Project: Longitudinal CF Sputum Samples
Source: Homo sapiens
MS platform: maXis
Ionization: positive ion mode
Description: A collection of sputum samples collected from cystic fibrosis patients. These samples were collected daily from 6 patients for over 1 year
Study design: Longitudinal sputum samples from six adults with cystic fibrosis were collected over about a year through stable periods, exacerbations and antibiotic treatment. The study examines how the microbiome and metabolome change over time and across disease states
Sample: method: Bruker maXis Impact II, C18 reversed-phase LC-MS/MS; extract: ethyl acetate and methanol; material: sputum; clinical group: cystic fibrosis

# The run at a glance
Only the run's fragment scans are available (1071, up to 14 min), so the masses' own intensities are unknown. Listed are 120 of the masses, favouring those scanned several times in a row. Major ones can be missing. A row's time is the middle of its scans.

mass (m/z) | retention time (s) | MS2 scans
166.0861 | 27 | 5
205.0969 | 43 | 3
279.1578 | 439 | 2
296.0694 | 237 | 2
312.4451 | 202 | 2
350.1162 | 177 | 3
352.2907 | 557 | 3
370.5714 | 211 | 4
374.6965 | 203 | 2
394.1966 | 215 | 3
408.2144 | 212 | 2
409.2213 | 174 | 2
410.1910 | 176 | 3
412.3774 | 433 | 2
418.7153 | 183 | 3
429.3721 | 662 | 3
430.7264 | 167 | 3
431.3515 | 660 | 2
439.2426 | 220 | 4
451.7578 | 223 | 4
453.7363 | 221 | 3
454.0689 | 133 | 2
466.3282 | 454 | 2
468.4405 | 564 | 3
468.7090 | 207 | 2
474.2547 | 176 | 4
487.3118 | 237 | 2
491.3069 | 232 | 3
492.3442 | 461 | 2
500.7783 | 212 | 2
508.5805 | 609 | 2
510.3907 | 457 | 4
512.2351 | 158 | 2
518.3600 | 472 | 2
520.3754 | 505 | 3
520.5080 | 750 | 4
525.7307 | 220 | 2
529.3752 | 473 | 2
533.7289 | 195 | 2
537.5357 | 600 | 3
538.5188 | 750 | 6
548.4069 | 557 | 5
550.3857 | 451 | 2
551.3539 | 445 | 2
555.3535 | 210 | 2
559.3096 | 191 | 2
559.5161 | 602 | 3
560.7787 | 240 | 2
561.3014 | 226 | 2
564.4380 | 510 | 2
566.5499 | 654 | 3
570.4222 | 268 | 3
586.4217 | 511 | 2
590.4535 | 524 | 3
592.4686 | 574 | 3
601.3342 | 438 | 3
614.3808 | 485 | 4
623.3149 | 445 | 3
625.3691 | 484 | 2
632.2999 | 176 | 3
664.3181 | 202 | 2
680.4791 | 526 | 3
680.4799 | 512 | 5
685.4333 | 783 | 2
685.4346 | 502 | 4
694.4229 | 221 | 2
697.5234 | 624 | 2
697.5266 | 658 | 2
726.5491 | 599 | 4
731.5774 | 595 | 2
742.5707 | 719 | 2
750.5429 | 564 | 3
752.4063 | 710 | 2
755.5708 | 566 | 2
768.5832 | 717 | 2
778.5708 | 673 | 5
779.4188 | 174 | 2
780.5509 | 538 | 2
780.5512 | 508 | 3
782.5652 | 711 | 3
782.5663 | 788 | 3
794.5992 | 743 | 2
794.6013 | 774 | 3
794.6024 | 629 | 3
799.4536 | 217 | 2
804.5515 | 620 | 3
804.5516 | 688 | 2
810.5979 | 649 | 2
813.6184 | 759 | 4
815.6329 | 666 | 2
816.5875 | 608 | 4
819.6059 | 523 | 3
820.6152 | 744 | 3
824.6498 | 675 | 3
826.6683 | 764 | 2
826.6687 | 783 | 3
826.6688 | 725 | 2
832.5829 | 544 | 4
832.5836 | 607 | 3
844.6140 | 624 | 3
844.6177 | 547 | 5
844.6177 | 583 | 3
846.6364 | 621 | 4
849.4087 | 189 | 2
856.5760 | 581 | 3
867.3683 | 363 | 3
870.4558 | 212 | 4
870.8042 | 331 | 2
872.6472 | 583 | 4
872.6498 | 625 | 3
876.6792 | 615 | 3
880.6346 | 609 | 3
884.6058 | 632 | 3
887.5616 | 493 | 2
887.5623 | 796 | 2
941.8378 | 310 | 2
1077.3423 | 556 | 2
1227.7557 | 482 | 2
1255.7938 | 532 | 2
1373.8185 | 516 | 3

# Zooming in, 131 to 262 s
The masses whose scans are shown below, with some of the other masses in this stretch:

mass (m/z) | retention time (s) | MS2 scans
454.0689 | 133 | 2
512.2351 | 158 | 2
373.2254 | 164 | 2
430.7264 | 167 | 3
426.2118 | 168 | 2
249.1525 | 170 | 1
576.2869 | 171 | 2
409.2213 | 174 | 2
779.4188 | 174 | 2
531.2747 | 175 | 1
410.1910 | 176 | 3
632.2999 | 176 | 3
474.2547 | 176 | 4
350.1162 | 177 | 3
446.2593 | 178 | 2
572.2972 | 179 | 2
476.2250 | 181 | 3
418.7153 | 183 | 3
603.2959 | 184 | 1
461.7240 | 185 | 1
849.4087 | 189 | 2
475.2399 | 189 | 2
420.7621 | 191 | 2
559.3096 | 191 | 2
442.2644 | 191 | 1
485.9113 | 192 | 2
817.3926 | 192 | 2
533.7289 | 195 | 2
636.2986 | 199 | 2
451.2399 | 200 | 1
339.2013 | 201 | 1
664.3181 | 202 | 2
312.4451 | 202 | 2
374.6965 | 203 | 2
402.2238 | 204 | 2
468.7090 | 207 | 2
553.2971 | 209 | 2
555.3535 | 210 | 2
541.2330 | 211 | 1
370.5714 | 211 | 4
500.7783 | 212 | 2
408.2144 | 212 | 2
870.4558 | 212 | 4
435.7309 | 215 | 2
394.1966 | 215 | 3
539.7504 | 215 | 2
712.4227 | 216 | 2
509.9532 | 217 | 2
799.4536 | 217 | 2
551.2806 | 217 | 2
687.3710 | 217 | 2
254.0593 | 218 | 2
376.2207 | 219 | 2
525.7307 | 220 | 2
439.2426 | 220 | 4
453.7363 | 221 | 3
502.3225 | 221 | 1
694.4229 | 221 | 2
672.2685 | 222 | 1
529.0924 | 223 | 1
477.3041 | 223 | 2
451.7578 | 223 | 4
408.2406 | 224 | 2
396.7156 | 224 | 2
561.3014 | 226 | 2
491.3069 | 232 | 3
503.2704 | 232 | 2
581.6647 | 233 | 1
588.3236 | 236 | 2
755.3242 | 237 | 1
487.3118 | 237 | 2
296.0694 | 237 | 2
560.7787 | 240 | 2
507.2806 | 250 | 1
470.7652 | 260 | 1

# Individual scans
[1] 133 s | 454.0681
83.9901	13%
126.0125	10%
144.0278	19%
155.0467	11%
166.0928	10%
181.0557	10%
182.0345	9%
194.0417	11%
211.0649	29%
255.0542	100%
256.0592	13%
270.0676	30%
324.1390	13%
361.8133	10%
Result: Likely SQ 26, CC(NS(=O)(=O)O)C(NC(=O)C(=NOC(C)(C)C(=O)O)c1csc(N)n1)C(=O)O (C13H19N5O9S2, [M+H]+). Estimated probability 0.70.
Peaks:
  270.0676 C5H12N5O8+
  211.0649 C8H11N4OS+
  181.0557 C9H11NOS+•
  126.0125 C4H4N3S+
  83.9901 C3H2NS+
Structure candidates for C13H19N5O9S2 [M+H]+, most likely first:
  0.70 SQ 26, CC(NS(=O)(=O)O)C(NC(=O)C(=NOC(C)(C)C(=O)O)c1csc(N)n1)C(=O)O
  0.30 not listed

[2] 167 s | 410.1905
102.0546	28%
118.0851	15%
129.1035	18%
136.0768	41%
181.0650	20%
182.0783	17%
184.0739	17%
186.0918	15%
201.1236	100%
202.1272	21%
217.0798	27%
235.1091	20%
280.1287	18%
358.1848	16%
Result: Best ion formula, uncertain: C19H28N3O7+. A better scan would help confirm this. Estimated probability 0.82.
Peaks:
  280.1287 C13H18N3O4+
  201.1236 C9H17N2O3+
  186.0918 C12H12NO+
  181.0650 C13H9O+
  102.0546 C4H8NO2+
Structure candidates for C19H27N3O7 [M+H]+, most likely first:
  0.11 Leu-Asp-Tyr, CC(C)CC(N)C(=O)NC(CC(=O)O)C(=O)NC(Cc1ccc(O)cc1)C(=O)O
  0.08 Asp-Leu-Tyr, CC(C)CC(NC(=O)C(N)CC(=O)O)C(=O)NC(Cc1ccc(O)cc1)C(=O)O
  0.05 Asp-Ile-Tyr, CCC(C)C(NC(=O)C(N)CC(=O)O)C(=O)NC(Cc1ccc(O)cc1)C(=O)O
  0.03 Tyr-Asp-Leu, CC(C)CC(NC(=O)C(CC(=O)O)NC(=O)C(N)Cc1ccc(O)cc1)C(=O)O
  0.73 not listed

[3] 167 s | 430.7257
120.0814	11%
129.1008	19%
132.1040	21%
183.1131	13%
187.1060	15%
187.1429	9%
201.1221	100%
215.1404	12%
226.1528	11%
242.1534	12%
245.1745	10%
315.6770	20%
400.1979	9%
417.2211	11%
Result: Small ions: 120.0814 C8H10N+.

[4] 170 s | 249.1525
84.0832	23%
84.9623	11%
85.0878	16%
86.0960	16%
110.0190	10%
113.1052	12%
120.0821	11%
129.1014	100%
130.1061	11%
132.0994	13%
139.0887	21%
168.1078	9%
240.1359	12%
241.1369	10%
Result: Unassigned.

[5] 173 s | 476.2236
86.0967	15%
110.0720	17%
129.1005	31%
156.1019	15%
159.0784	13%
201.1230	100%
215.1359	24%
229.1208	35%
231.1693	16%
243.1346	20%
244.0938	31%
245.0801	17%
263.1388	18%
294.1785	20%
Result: Small ions: 156.1019 C8H14NO2+, 86.0967 C5H12N+.

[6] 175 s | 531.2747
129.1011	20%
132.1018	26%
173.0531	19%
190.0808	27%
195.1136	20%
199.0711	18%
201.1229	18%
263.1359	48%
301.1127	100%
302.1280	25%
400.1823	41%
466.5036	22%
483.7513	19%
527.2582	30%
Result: Small ions: 132.1018 C6H14NO2+.

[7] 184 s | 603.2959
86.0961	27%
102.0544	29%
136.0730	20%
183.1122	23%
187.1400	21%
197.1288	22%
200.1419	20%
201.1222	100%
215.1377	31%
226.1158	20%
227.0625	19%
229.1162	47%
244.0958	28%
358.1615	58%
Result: Small ions: 102.0544 C4H8NO2+, 86.0961 C5H12N+.

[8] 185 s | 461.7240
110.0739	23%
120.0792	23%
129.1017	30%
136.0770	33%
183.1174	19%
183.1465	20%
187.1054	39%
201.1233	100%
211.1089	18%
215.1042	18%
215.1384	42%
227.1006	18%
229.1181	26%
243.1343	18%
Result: Not annotated.

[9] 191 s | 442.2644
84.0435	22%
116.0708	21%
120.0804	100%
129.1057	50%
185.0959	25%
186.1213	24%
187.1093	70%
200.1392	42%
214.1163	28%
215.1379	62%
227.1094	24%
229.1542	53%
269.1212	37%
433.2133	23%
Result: Small ions: 120.0804 C8H10N+, 116.0708 C5H10NO2+.

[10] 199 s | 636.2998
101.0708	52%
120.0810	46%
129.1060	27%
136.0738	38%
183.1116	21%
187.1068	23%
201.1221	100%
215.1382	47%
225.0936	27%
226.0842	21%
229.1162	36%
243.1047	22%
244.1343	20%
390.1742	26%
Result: Small ions: 120.0810 C8H10N+, 101.0708 C4H9N2O+.

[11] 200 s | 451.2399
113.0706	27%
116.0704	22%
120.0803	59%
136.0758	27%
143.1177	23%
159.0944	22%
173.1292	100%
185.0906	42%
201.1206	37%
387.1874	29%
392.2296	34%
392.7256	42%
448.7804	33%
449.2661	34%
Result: Small ions: 136.0758 C8H10NO+, 120.0803 C8H10N+, 116.0704 C5H10NO2+, 113.0706 C5H9N2O+.

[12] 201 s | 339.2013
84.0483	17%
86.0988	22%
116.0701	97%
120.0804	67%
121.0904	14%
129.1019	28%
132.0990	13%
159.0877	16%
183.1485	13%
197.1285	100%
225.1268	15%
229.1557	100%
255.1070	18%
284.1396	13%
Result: Small ions: 120.0804 C8H10N+, 116.0701 C5H10NO2+.

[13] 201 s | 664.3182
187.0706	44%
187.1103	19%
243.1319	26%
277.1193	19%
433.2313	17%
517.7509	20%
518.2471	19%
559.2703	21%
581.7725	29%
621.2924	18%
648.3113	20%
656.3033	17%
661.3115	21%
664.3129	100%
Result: Not annotated.

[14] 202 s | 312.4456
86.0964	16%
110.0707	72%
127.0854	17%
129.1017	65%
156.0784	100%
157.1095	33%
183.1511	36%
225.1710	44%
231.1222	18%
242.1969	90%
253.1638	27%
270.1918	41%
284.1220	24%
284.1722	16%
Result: Small ions: 110.0707 C5H8N3+, 86.0964 C5H12N+.

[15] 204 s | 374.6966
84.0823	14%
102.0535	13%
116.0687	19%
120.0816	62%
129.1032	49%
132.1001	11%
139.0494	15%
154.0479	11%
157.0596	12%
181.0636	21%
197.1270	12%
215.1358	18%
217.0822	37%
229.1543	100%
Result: No annotation.

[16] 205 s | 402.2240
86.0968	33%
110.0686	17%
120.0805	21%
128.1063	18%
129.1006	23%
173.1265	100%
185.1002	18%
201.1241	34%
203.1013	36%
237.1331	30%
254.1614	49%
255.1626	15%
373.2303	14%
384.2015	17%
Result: Best ion formula, uncertain: C18H32N3O7+. A better scan would help confirm this.

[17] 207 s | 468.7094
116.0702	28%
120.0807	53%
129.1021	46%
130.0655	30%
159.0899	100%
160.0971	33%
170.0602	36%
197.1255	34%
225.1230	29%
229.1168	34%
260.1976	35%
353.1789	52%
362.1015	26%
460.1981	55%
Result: Small ions: 160.0971 C7H14NO3+, 130.0655 C9H8N+, 129.1021 C6H13N2O+, 120.0807 C8H10N+, 116.0702 C5H10NO2+.

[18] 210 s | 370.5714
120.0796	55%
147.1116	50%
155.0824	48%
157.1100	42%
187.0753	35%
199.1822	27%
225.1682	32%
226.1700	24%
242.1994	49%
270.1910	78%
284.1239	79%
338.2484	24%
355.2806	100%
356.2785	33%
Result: Unknown.

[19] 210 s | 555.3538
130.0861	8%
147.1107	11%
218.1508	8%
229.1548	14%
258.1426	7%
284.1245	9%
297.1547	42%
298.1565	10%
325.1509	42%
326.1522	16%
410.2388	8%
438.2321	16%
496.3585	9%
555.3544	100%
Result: Small ions: 130.0861 C6H12NO2+.

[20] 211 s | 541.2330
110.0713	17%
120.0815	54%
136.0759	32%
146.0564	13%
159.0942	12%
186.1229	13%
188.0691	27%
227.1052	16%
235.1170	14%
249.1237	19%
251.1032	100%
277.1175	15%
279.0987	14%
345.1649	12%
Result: Small ions: 136.0759 C8H10NO+, 120.0815 C8H10N+, 110.0713 C5H8N3+.

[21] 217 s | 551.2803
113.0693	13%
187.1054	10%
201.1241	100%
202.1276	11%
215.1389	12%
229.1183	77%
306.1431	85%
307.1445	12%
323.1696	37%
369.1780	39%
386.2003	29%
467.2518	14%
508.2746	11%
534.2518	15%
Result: Likely formula C25H38N6O8 ([M+H]+, ion C25H39N6O8+). Estimated probability 0.95.
Peaks:
  508.2746 C24H38N5O7+
  369.1780 C16H25N4O6+
  323.1696 C14H27O8+
  229.1183 C10H17N2O4+
  215.1389 C10H19N2O3+
  201.1241 C9H17N2O3+

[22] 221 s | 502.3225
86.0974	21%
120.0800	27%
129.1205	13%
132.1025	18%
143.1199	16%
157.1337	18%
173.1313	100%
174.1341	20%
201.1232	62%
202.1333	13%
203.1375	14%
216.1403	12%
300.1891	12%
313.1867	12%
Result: Best ion formula, uncertain: C23H44N5O7+. Estimated probability 0.80.
Peaks:
  313.1867 C14H25N4O4+
  300.1891 C9H26N5O6+
  202.1333 C12H16N3+
  201.1232 C9H17N2O3+
  157.1337 C8H17N2O+
  132.1025 C6H14NO2+
  120.0800 C8H10N+
  86.0974 C5H12N+

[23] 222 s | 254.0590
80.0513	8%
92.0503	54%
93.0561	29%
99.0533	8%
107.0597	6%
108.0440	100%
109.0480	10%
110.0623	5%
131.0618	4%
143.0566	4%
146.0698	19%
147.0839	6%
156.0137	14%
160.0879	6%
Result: Likely formula C10H11N3O3S ([M+H]+, ion C10H12N3O3S+). Estimated probability 0.99. Class: Benzene and substituted derivatives.
Peaks:
  160.0879 C9H10N3+
  108.0440 C6H6NO+
  107.0597 C6H7N2+
  92.0503 C6H6N+

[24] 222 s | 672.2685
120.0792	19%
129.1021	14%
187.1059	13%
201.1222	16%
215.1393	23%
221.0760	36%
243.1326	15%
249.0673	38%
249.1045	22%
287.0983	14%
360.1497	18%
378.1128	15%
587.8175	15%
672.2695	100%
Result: Small ions: 129.1021 C6H13N2O+.

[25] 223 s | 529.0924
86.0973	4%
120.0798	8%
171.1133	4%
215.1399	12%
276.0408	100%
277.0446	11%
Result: Elutes with scan 23, and together they fit one molecule, C10H11N3O3S, as [M+H]+ there and [2M+Na]+ here. That would make the ion C20H22N6NaO6S2+.
Peaks:
  171.1133 C8H15N2O2+
  120.0798 C8H10N+
  86.0973 C5H12N+

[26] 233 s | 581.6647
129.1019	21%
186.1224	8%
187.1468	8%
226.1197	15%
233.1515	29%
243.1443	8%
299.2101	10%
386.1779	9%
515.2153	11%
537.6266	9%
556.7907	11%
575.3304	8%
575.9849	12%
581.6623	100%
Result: Unassigned.

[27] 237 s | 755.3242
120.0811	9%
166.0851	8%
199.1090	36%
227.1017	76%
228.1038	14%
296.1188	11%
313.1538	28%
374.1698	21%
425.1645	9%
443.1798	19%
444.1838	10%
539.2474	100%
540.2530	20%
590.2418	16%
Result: Likely formula C36H46N6O12 ([M+H]+, ion C36H47N6O12+). A better scan would help confirm this. Estimated probability 0.89.
Peaks:
  590.2418 C34H32N5O5+
  444.1838 C15H30N3O12+
  313.1538 C18H21N2O3+
  120.0811 C8H10N+

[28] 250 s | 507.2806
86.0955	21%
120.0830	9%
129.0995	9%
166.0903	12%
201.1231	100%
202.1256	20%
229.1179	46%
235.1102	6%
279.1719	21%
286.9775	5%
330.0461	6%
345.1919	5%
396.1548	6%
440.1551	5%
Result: Composition C25H39N4O7+; not identified further. Estimated probability 0.92.
Peaks:
  279.1719 C18H21N3+•
  229.1179 C10H17N2O4+
  201.1231 C9H17N2O3+
  86.0955 C5H12N+
Structure candidates for C25H38N4O7 [M+H]+, most likely first:
  0.20 CC(C)CC(NC(=O)C(NC(=O)C(N)CCC(=O)O)C(C)C)C(=O)NC(Cc1ccccc1)C(=O)O
  0.03 CCC(C)C(NC(=O)C(NC(=O)C(N)CCC(=O)O)C(C)C)C(=O)NC(Cc1ccccc1)C(=O)O (in silico)
  0.77 not listed

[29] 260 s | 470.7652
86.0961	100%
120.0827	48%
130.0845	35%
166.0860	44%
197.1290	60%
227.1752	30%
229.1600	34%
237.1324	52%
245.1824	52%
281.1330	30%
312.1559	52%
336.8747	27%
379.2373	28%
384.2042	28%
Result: Small ions: 86.0961 C5H12N+.

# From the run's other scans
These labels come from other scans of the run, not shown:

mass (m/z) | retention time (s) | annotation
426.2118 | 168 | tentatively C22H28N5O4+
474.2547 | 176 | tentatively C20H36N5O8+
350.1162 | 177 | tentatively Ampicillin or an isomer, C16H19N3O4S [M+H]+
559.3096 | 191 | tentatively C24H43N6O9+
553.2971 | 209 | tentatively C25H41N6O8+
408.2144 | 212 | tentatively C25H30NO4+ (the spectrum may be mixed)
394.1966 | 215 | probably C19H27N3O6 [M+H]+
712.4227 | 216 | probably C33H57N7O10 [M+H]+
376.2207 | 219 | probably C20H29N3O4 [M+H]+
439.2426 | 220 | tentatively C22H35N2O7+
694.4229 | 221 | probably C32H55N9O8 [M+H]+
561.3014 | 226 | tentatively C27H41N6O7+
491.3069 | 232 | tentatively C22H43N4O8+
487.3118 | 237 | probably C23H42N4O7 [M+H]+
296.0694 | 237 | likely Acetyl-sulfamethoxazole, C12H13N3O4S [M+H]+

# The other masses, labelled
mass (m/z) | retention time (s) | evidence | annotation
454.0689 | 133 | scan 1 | likely SQ 26, C13H19N5O9S2 [M+H]+
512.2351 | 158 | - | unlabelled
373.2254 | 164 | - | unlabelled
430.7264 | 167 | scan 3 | unlabelled
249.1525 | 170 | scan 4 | unlabelled
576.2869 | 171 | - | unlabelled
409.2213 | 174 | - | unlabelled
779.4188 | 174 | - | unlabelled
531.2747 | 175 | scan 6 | unlabelled
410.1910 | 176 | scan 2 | tentatively C19H28N3O7+
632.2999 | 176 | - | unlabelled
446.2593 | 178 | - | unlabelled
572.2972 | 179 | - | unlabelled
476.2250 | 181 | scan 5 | unlabelled
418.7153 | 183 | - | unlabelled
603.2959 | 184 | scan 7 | unlabelled
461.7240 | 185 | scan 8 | unlabelled
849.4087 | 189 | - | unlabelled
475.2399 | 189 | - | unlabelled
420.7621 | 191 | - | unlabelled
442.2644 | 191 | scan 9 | unlabelled
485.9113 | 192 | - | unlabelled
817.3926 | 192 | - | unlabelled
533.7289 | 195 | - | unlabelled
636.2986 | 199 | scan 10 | unlabelled
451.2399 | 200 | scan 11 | unlabelled
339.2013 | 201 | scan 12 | unlabelled
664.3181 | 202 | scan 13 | unlabelled
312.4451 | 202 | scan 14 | unlabelled
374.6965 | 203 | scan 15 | unlabelled
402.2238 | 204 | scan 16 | tentatively C18H32N3O7+
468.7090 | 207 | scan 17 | unlabelled
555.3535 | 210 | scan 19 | unlabelled
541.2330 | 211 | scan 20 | unlabelled
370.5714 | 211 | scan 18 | unlabelled
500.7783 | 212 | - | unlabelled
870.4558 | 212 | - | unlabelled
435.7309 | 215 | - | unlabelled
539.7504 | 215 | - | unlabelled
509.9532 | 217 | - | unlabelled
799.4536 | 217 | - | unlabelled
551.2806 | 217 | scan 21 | probably C25H38N6O8 [M+H]+
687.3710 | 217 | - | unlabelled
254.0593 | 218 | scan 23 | probably C10H11N3O3S [M+H]+
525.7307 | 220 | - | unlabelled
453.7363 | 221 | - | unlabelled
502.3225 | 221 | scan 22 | tentatively C23H44N5O7+
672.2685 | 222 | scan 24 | unlabelled
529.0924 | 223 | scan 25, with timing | probably [2M+Na]+ of the molecule that gives 254.0593 (C10H11N3O3S)
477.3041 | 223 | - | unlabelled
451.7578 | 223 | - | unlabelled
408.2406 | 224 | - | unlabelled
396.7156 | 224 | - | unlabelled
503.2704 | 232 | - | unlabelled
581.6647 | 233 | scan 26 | unlabelled
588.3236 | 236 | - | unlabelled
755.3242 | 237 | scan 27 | probably C36H46N6O12 [M+H]+
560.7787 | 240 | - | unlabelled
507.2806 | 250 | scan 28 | C25H39N4O7+
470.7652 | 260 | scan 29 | unlabelled

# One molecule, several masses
- At 218 s, 2 masses probably come from one molecule, C10H11N3O3S: 254.0593 [M+H]+ and 529.0924 [2M+Na]+.